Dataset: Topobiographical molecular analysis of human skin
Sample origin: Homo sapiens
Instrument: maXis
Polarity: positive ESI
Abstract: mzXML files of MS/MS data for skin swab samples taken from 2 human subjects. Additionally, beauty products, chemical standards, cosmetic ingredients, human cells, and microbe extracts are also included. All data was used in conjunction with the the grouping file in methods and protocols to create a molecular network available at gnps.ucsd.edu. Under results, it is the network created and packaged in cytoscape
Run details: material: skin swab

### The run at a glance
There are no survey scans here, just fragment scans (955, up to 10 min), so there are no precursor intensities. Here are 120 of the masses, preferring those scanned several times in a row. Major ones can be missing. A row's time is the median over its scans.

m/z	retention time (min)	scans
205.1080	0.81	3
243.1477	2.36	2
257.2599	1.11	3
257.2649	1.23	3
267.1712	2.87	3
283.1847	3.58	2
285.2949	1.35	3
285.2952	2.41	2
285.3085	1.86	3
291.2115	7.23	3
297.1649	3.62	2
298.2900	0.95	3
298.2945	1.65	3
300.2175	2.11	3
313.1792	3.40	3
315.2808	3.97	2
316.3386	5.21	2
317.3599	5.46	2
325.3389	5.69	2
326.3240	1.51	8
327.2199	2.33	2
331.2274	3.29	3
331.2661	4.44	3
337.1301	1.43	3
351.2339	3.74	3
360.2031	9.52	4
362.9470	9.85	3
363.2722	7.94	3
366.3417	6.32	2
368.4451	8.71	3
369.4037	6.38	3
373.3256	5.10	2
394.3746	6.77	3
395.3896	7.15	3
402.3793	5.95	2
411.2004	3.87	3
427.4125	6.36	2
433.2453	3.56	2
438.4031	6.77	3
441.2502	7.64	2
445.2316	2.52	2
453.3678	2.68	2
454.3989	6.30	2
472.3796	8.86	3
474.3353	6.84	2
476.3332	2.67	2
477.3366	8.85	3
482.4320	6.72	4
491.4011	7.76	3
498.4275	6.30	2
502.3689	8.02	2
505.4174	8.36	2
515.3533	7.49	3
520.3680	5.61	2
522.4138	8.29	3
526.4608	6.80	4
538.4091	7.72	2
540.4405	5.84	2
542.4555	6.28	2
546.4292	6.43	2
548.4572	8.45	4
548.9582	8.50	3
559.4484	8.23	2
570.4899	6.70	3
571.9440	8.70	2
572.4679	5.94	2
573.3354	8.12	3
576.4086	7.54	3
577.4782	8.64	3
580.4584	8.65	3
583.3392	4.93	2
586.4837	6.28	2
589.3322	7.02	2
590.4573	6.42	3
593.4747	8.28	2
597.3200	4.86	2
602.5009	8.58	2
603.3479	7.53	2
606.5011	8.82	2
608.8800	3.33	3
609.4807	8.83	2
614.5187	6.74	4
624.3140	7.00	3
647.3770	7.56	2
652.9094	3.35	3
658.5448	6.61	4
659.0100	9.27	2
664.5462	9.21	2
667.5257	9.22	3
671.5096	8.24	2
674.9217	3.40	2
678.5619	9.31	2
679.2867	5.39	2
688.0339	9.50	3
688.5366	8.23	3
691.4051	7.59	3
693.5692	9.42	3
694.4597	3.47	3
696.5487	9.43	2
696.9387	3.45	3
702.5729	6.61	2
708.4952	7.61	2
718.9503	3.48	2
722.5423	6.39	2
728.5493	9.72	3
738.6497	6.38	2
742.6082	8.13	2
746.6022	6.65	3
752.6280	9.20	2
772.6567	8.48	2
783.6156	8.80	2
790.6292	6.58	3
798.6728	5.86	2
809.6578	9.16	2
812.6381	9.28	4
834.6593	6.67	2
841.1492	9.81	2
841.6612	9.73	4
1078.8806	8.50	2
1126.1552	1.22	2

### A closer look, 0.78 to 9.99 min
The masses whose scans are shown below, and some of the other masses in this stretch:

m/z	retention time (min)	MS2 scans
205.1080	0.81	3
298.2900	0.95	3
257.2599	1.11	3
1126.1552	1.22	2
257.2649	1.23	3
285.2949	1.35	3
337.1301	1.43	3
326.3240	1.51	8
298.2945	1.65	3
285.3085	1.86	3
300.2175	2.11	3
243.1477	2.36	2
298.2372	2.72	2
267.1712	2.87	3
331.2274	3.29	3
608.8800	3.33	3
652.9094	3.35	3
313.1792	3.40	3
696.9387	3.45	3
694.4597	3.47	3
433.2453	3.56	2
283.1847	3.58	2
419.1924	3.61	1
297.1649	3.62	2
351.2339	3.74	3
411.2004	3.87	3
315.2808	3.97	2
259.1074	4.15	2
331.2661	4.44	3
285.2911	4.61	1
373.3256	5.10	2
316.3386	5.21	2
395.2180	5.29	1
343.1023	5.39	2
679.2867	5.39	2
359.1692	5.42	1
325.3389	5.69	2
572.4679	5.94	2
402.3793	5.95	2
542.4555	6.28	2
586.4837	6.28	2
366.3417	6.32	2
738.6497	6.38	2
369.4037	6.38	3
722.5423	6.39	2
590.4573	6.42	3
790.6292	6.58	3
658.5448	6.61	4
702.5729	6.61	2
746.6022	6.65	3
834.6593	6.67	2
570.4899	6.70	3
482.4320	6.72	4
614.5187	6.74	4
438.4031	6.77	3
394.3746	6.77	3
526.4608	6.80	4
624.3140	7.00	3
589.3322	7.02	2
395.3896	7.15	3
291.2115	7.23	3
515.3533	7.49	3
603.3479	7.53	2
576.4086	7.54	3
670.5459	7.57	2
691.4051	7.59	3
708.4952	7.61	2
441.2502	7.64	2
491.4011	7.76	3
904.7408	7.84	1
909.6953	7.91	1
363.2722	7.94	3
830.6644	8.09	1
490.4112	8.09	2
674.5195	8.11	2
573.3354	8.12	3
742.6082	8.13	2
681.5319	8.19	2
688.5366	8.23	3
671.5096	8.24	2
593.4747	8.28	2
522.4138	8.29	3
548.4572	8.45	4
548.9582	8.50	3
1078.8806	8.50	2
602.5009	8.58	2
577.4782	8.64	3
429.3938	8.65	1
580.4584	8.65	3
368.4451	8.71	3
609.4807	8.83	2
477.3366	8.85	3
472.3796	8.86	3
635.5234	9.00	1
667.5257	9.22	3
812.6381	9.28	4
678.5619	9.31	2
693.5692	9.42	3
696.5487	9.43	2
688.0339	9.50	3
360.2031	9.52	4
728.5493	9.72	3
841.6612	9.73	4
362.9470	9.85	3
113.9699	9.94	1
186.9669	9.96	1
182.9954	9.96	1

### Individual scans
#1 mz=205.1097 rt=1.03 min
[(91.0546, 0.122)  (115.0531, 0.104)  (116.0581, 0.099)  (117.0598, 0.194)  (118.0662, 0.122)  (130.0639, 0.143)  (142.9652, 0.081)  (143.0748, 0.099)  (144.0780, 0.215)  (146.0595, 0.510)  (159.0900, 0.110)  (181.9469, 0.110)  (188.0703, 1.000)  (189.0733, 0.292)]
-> Likely calcium adduct ion: CaC6H19N3O2+. A better scan would help confirm this. Estimated probability 0.57.

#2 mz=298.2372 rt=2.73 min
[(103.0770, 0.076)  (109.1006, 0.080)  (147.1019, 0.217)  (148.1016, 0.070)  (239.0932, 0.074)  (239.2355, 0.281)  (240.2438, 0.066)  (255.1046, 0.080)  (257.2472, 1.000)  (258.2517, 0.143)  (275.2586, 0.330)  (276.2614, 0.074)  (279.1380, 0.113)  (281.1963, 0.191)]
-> Ion formula probably C17H32NO3+. Some main peaks are unassigned, so the spectrum may be mixed.

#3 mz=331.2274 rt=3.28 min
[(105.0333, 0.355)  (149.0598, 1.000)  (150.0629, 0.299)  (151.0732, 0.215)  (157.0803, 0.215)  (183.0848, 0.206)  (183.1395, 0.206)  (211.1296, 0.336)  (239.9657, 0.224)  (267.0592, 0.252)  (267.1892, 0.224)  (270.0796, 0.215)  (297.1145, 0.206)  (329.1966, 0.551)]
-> Ion formula probably C21H31O3+.

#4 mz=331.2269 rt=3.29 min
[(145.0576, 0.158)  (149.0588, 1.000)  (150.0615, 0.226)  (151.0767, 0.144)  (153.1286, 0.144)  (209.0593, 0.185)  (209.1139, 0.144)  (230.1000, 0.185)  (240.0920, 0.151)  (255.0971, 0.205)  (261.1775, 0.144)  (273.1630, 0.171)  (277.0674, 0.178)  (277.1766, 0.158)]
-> Ion formula probably C21H31O3+.

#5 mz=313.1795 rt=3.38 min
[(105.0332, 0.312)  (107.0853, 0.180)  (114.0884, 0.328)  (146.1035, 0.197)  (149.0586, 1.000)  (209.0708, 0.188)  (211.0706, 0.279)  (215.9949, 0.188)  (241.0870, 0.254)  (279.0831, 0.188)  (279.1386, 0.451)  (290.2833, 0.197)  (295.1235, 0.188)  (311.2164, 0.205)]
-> Ion formula probably C20H25O3+.

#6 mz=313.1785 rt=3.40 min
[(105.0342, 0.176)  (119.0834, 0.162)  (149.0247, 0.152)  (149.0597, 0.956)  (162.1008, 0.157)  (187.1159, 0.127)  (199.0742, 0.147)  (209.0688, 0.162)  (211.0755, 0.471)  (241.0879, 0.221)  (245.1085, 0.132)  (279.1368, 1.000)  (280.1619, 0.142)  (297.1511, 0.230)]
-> Ion formula probably C20H25O3+. A better scan would help confirm this. Estimated probability 0.74.
Fragment ions:
279.1368: C19H19O2+
211.0755: C14H11O2+
199.0742: C13H11O2+
149.0597: C9H9O2+
119.0834: C9H11+
105.0342: C7H5O+

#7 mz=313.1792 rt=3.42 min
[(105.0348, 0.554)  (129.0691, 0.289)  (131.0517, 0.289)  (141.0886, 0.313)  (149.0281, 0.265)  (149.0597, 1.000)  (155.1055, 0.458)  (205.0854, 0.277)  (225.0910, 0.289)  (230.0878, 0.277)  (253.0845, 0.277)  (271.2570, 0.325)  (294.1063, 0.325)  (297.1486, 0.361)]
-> Ion formula probably C20H25O3+.

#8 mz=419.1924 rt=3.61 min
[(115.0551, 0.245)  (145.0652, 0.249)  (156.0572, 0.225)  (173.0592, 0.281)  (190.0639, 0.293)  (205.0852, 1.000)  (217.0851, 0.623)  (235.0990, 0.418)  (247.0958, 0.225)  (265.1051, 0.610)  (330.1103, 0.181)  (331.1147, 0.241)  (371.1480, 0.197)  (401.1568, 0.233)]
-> Reads as metal adduct ion. Estimated probability 0.56.

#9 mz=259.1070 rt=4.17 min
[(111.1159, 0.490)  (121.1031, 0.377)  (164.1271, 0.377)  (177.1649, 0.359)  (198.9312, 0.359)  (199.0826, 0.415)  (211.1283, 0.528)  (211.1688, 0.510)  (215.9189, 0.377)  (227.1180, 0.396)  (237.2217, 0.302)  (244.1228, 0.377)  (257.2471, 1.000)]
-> Ion formula probably C12H16N2NaO3+. Another ion of the same compound would help confirm this. Some main peaks are unassigned, so the spectrum may be mixed.

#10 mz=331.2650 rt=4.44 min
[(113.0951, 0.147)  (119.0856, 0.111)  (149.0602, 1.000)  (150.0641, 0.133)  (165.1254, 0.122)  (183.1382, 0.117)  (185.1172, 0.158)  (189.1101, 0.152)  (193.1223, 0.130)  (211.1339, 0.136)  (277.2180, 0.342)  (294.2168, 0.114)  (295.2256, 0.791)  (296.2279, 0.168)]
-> Ion formula probably C22H35O2+.

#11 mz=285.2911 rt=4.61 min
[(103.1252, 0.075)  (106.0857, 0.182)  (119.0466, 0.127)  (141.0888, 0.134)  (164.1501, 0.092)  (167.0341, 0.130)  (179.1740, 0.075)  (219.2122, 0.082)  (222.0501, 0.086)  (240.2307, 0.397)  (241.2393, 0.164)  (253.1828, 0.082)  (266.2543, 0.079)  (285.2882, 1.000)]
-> Ion formula probably C17H37N2O+. A better scan would help confirm this.

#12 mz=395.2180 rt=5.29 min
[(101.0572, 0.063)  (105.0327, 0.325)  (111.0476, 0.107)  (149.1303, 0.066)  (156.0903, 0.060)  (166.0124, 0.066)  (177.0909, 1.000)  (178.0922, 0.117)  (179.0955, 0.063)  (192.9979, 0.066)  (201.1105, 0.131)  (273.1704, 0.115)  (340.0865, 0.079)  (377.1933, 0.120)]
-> Ion formula probably C25H31O4+. A better scan would help confirm this. Estimated probability 0.68.
Fragment ions:
201.1105: C10H17O4+
177.0909: C11H13O2+
149.1303: C11H17+
105.0327: C7H5O+

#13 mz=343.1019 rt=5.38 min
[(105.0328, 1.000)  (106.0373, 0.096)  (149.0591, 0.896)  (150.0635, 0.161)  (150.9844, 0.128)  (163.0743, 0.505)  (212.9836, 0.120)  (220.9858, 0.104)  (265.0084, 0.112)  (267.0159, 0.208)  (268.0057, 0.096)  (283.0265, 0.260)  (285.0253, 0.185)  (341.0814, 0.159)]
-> Likely calcium adduct ion: CaC18H23O2S+. Estimated probability 0.55.

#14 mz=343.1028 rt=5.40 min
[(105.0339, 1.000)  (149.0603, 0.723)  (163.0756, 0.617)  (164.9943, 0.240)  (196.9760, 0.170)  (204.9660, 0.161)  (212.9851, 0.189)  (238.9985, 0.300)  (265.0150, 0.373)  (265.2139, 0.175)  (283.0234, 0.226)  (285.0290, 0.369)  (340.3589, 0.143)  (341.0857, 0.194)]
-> Likely calcium adduct ion: CaC18H23O2S+. Estimated probability 0.55.

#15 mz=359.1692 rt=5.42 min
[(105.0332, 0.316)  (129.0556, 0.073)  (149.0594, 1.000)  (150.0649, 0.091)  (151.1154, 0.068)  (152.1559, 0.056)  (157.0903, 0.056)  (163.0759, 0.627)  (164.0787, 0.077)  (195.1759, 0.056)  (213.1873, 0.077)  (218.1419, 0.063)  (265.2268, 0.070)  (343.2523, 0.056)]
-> Ion formula probably C17H27O8+. Another ion of the same compound would help confirm this. Estimated probability 0.68.
Fragment ions:
163.0759: C10H11O2+
149.0594: C9H9O2+
129.0556: C6H9O3+
105.0332: C7H5O+

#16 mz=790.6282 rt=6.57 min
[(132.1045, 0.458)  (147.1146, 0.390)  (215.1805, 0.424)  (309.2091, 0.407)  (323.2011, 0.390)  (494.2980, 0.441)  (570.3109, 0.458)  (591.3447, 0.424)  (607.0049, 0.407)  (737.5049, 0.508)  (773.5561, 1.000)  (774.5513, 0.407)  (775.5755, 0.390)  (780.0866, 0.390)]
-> Ion formula probably C44H89NO8P+. A better scan would help confirm this.

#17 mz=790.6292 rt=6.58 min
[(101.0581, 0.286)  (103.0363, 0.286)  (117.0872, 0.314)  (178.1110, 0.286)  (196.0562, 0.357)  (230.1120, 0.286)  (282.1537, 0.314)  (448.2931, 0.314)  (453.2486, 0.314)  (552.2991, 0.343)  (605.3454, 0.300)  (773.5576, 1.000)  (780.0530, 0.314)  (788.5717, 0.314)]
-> Ion formula probably C44H89NO8P+. A better scan would help confirm this.

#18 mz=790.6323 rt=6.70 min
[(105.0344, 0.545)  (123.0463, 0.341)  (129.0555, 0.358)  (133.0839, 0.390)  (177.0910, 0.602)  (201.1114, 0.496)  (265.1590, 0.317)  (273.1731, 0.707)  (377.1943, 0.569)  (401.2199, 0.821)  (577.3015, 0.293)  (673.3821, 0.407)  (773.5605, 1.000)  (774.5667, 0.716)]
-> Ion formula probably C44H89NO8P+.

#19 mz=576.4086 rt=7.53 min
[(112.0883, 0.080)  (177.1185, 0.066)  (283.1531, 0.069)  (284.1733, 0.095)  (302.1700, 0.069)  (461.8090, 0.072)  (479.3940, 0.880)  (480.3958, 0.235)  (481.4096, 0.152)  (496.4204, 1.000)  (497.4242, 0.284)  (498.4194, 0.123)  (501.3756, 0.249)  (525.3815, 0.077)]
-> Ion formula probably C30H58NO9+. A better scan would help confirm this.

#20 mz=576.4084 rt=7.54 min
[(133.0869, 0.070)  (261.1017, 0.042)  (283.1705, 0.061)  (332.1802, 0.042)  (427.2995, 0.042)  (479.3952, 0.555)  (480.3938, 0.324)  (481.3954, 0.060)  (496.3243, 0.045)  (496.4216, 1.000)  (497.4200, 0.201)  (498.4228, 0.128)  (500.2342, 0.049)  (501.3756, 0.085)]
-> Ion formula probably C30H58NO9+. A better scan would help confirm this.

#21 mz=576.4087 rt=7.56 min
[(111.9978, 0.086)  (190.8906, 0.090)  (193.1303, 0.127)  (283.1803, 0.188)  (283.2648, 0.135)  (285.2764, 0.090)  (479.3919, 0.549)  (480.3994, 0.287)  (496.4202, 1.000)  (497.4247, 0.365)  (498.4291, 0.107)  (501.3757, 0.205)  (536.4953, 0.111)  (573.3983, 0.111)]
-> Ion formula probably C30H58NO9+. A better scan would help confirm this.

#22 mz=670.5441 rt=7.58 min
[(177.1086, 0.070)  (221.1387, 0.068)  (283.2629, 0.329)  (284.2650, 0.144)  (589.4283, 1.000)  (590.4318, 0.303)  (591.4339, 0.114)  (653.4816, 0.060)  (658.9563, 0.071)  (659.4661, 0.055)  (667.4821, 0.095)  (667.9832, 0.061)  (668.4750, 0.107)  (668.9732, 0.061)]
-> Ion formula probably C35H76NO10+. Some main peaks are unassigned, so the spectrum may be mixed.

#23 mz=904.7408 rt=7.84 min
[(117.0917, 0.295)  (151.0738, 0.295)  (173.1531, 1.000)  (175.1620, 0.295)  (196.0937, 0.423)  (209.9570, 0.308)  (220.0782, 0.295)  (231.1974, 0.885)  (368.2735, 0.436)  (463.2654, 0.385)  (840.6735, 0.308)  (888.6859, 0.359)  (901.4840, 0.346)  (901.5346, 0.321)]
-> Ion formula probably C58H98NO6+. Estimated probability 0.65.
Fragment ions:
840.6735: C56H90NO4+
463.2654: C33H35O2+
368.2735: C21H38NO4+
220.0782: C8H14NO6+
173.1531: C10H21O2+
151.0738: C9H11O2+
117.0917: C6H13O2+

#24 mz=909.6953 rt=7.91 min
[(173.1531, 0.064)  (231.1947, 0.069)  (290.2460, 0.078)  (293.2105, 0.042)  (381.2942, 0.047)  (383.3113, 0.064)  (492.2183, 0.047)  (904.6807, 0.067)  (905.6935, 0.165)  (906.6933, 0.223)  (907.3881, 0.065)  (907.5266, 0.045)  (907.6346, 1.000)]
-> Ion formula probably C58H94NaO6+. Another ion of the same compound would help confirm this.

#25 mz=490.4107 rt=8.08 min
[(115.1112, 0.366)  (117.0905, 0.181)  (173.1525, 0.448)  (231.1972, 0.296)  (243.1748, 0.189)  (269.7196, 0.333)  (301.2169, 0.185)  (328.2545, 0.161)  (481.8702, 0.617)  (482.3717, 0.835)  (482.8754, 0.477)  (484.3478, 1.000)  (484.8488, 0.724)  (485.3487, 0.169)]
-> Ion formula probably C27H56NO6+. A better scan would help confirm this. Some main peaks are unassigned, so the spectrum may be mixed.

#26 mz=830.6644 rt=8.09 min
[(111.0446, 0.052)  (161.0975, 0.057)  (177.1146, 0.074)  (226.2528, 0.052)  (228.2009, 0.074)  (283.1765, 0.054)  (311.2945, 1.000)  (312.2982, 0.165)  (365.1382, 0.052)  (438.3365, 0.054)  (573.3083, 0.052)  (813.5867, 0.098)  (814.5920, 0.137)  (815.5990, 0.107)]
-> Ion formula probably C47H93NO8P+. Estimated probability 0.54.
Fragment ions:
311.2945: C20H39O2+
226.2528: C15H32N+
111.0446: C6H7O2+

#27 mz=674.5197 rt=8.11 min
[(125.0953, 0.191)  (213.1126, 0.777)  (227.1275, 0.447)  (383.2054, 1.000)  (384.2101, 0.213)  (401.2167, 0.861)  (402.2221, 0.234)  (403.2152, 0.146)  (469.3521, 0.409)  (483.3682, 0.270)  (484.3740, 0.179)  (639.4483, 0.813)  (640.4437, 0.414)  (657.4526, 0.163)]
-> C37H72NO9+; most likely C37H68O9 as [M+NH4]+. No structure assigned. Some main peaks are unassigned, so the spectrum may be mixed.

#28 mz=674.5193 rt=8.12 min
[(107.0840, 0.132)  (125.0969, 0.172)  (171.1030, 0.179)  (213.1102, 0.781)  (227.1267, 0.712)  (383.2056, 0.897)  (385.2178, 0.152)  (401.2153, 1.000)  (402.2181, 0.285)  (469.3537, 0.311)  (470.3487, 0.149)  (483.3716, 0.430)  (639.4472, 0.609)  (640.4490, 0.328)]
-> C37H72NO9+; most likely C37H68O9 as [M+NH4]+. No structure assigned. Some main peaks are unassigned, so the spectrum may be mixed.

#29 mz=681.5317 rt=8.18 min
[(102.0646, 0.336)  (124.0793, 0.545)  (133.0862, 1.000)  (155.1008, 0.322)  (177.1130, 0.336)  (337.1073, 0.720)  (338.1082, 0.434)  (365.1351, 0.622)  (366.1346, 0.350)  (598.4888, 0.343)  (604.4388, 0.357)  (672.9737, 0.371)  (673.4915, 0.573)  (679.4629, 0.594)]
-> Ion formula probably C40H73O8+.

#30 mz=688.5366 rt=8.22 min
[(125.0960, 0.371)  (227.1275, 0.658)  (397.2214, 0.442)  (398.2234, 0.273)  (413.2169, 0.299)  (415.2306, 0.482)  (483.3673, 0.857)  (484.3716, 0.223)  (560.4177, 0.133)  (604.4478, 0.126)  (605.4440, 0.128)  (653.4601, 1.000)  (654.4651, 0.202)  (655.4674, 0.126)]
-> Ion formula probably C38H74NO9+. Some main peaks are unassigned, so the spectrum may be mixed.

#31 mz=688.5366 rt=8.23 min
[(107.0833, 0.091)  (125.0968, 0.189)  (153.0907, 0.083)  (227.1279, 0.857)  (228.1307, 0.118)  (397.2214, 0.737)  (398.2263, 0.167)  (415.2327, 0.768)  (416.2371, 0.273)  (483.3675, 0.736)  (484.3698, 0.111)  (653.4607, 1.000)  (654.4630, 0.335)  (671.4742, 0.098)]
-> Ion formula probably C38H74NO9+. Some main peaks are unassigned, so the spectrum may be mixed.

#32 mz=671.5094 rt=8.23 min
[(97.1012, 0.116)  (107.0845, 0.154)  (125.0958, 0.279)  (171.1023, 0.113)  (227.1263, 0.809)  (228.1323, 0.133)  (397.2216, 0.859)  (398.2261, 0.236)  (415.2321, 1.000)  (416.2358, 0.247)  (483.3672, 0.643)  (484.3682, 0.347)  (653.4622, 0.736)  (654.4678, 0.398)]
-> Ion formula probably C38H71O9+. Estimated probability 0.54.
Fragment ions:
483.3672: C28H51O6+
415.2321: C21H35O8+
227.1263: C12H19O4+
171.1023: C9H15O3+
125.0958: C8H13O+
107.0845: C8H11+
97.1012: C7H13+

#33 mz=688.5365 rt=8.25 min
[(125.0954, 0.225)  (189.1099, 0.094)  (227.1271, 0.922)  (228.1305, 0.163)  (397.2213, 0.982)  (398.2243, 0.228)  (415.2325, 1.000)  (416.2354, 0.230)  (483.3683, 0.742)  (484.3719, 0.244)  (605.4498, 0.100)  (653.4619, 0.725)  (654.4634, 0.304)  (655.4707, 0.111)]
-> Ion formula probably C38H74NO9+. Some main peaks are unassigned, so the spectrum may be mixed.

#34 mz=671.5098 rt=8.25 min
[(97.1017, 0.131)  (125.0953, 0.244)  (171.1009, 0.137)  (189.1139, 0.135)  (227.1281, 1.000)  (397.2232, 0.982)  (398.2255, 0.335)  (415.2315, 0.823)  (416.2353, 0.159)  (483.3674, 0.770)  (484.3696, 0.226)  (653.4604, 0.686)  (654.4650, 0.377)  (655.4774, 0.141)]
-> Ion formula probably C38H71O9+. Estimated probability 0.54.
Fragment ions:
655.4774: C37H67O9+
483.3674: C28H51O6+
415.2315: C21H35O8+
227.1281: C12H19O4+
171.1009: C9H15O3+
125.0953: C8H13O+
97.1017: C7H13+

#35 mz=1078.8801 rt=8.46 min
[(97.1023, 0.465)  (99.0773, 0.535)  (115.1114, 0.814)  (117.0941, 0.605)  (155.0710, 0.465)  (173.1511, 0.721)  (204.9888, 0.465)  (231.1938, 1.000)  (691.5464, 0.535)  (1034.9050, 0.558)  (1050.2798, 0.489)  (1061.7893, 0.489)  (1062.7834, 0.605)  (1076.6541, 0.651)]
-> Ion formula probably C71H116NO6+. A better scan would help confirm this. Estimated probability 0.74.
Fragment ions:
691.5464: C49H71O2+
231.1938: C13H27O3+
173.1511: C10H21O2+
155.0710: C8H11O3+
115.1114: C7H15O+
97.1023: C7H13+

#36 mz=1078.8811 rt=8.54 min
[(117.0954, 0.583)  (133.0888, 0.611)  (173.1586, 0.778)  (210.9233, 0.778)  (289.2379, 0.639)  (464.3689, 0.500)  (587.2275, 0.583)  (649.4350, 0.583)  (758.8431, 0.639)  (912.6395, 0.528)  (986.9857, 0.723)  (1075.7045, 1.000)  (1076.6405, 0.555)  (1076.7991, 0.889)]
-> Ion formula probably C71H116NO6+. A better scan would help confirm this.

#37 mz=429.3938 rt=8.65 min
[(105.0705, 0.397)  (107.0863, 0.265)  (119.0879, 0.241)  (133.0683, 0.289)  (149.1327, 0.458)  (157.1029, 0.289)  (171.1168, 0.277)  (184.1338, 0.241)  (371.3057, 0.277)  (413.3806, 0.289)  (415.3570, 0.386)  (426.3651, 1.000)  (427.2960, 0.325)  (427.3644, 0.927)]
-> Ion formula probably C26H53O4+. Another ion of the same compound would help confirm this.

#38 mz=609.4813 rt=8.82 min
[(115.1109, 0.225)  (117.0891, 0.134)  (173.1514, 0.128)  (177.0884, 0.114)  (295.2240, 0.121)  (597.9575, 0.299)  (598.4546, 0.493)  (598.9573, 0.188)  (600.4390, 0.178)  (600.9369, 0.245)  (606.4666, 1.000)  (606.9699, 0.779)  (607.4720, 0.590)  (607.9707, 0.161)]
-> Ion formula probably C35H65N2O6+. Another ion of the same compound would help confirm this.

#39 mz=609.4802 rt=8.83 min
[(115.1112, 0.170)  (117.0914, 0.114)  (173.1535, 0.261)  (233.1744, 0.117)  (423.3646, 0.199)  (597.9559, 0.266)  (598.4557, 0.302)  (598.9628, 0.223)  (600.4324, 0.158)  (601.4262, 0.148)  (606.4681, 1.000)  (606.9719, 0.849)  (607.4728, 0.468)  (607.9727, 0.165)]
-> Ion formula probably C35H65N2O6+. Another ion of the same compound would help confirm this.

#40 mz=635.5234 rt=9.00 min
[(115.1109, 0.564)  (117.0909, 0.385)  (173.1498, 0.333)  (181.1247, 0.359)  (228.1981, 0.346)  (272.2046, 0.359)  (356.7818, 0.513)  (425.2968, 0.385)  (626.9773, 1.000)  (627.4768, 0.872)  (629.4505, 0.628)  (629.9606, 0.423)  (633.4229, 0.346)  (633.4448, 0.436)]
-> Ion formula probably C39H71O6+. A better scan would help confirm this.

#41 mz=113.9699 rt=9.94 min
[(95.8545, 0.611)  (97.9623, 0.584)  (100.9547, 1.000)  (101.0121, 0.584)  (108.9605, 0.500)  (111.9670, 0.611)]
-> Reads as inorganic or metal-containing ion. A better scan would help confirm this. Estimated probability 0.52.

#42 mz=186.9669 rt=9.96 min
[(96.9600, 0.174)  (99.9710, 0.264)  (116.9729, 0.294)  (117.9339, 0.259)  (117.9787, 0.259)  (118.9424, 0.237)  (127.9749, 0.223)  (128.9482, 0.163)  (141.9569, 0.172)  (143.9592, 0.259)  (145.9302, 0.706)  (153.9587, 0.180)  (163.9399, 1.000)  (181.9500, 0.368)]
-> Reads as inorganic or metal-containing ion. Estimated probability 0.80.

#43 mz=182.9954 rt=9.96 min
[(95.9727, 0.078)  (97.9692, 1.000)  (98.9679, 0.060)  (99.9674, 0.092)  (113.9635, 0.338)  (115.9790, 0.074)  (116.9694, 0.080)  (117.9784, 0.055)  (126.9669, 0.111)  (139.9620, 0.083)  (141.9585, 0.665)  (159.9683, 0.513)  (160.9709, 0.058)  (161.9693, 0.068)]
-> Reads as inorganic or metal-containing ion. Estimated probability 0.80.

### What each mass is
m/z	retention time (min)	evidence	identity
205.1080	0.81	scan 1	probably a calcium adduct ion
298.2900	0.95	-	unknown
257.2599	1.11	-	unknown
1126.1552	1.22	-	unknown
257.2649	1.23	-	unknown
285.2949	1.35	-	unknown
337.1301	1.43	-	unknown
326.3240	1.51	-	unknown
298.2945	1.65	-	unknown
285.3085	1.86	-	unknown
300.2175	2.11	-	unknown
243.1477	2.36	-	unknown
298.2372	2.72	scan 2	tentatively C17H32NO3+ (the spectrum may be mixed)
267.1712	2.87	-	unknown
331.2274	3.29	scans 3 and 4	tentatively C21H31O3+
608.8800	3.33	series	likely a PEG-type polymer or detergent, in a series 44.026 Da apart in neutral mass
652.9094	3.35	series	likely a PEG-type polymer or detergent, in a series 44.026 Da apart in neutral mass
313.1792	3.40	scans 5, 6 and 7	tentatively C20H25O3+
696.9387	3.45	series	likely a PEG-type polymer or detergent, in a series 44.026 Da apart in neutral mass
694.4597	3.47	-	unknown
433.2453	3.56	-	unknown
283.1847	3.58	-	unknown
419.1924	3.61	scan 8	probably a metal adduct ion
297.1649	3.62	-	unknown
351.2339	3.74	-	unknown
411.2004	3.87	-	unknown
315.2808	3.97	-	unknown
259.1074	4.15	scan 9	tentatively C12H16N2NaO3+ (the spectrum may be mixed)
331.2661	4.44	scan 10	tentatively C22H35O2+
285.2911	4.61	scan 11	tentatively C17H37N2O+
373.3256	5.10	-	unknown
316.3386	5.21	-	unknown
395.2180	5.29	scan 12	tentatively C25H31O4+
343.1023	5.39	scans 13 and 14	probably a calcium adduct ion
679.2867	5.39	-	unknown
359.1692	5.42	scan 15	tentatively C17H27O8+
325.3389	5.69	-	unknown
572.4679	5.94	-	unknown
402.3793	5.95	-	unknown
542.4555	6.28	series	likely a PEG-type polymer or detergent, in a series 44.026 Da apart in neutral mass
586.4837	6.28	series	likely a PEG-type polymer or detergent, in a series 44.026 Da apart in neutral mass
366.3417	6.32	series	likely a PEG-type polymer or detergent, in a series 44.026 Da apart in neutral mass
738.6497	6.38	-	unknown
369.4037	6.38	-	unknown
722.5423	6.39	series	likely a PEG-type polymer or detergent, in a series 44.026 Da apart in neutral mass
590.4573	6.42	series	likely a PEG-type polymer or detergent, in a series 44.026 Da apart in neutral mass
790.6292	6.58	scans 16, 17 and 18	tentatively C44H89NO8P+, in a PEG-type series, so probably a contaminant
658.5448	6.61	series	likely a PEG-type polymer or detergent, in a series 44.026 Da apart in neutral mass
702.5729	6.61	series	likely a PEG-type polymer or detergent, in a series 44.026 Da apart in neutral mass
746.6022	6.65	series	likely a PEG-type polymer or detergent, in a series 44.026 Da apart in neutral mass
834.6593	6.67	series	likely a PEG-type polymer or detergent, in a series 44.026 Da apart in neutral mass
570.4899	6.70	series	likely a PEG-type polymer or detergent, in a series 44.026 Da apart in neutral mass
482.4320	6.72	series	likely a PEG-type polymer or detergent, in a series 44.026 Da apart in neutral mass
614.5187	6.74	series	likely a PEG-type polymer or detergent, in a series 44.026 Da apart in neutral mass
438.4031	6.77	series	likely a PEG-type polymer or detergent, in a series 44.026 Da apart in neutral mass
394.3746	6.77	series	likely a PEG-type polymer or detergent, in a series 44.026 Da apart in neutral mass
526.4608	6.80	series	likely a PEG-type polymer or detergent, in a series 44.026 Da apart in neutral mass
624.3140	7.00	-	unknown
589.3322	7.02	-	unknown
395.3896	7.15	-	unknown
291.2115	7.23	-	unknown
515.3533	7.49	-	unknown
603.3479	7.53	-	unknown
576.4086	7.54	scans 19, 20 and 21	tentatively C30H58NO9+
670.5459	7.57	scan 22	tentatively C35H76NO10+ (the spectrum may be mixed)
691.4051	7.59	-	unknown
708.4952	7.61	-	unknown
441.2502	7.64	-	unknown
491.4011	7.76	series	likely a PEG-type polymer or detergent, in a series 44.026 Da apart in neutral mass
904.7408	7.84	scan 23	tentatively C58H98NO6+
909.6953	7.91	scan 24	tentatively C58H94NaO6+
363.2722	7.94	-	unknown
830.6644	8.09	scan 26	tentatively C47H93NO8P+
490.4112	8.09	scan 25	tentatively C27H56NO6+ (the spectrum may be mixed)
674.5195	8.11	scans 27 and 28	probably C37H68O9 [M+NH4]+ (the spectrum may be mixed)
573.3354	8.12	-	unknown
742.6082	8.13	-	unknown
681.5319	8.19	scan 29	tentatively C40H73O8+
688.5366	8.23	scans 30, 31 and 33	tentatively C38H74NO9+ (the spectrum may be mixed)
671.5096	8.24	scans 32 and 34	tentatively C38H71O9+
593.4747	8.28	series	likely a PEG-type polymer or detergent, in a series 44.026 Da apart in neutral mass
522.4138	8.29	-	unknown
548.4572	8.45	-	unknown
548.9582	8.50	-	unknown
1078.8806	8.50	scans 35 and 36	tentatively C71H116NO6+
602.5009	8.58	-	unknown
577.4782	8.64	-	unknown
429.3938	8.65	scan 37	tentatively C26H53O4+
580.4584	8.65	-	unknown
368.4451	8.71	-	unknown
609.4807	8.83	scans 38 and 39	tentatively C35H65N2O6+
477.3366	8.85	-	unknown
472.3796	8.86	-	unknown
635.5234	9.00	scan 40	tentatively C39H71O6+
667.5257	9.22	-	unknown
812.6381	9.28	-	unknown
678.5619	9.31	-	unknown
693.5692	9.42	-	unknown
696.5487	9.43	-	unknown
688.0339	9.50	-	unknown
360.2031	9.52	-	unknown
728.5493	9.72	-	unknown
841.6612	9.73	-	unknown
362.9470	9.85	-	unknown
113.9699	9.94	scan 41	probably an inorganic or metal-containing ion
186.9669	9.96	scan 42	probably an inorganic or metal-containing ion
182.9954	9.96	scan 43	probably an inorganic or metal-containing ion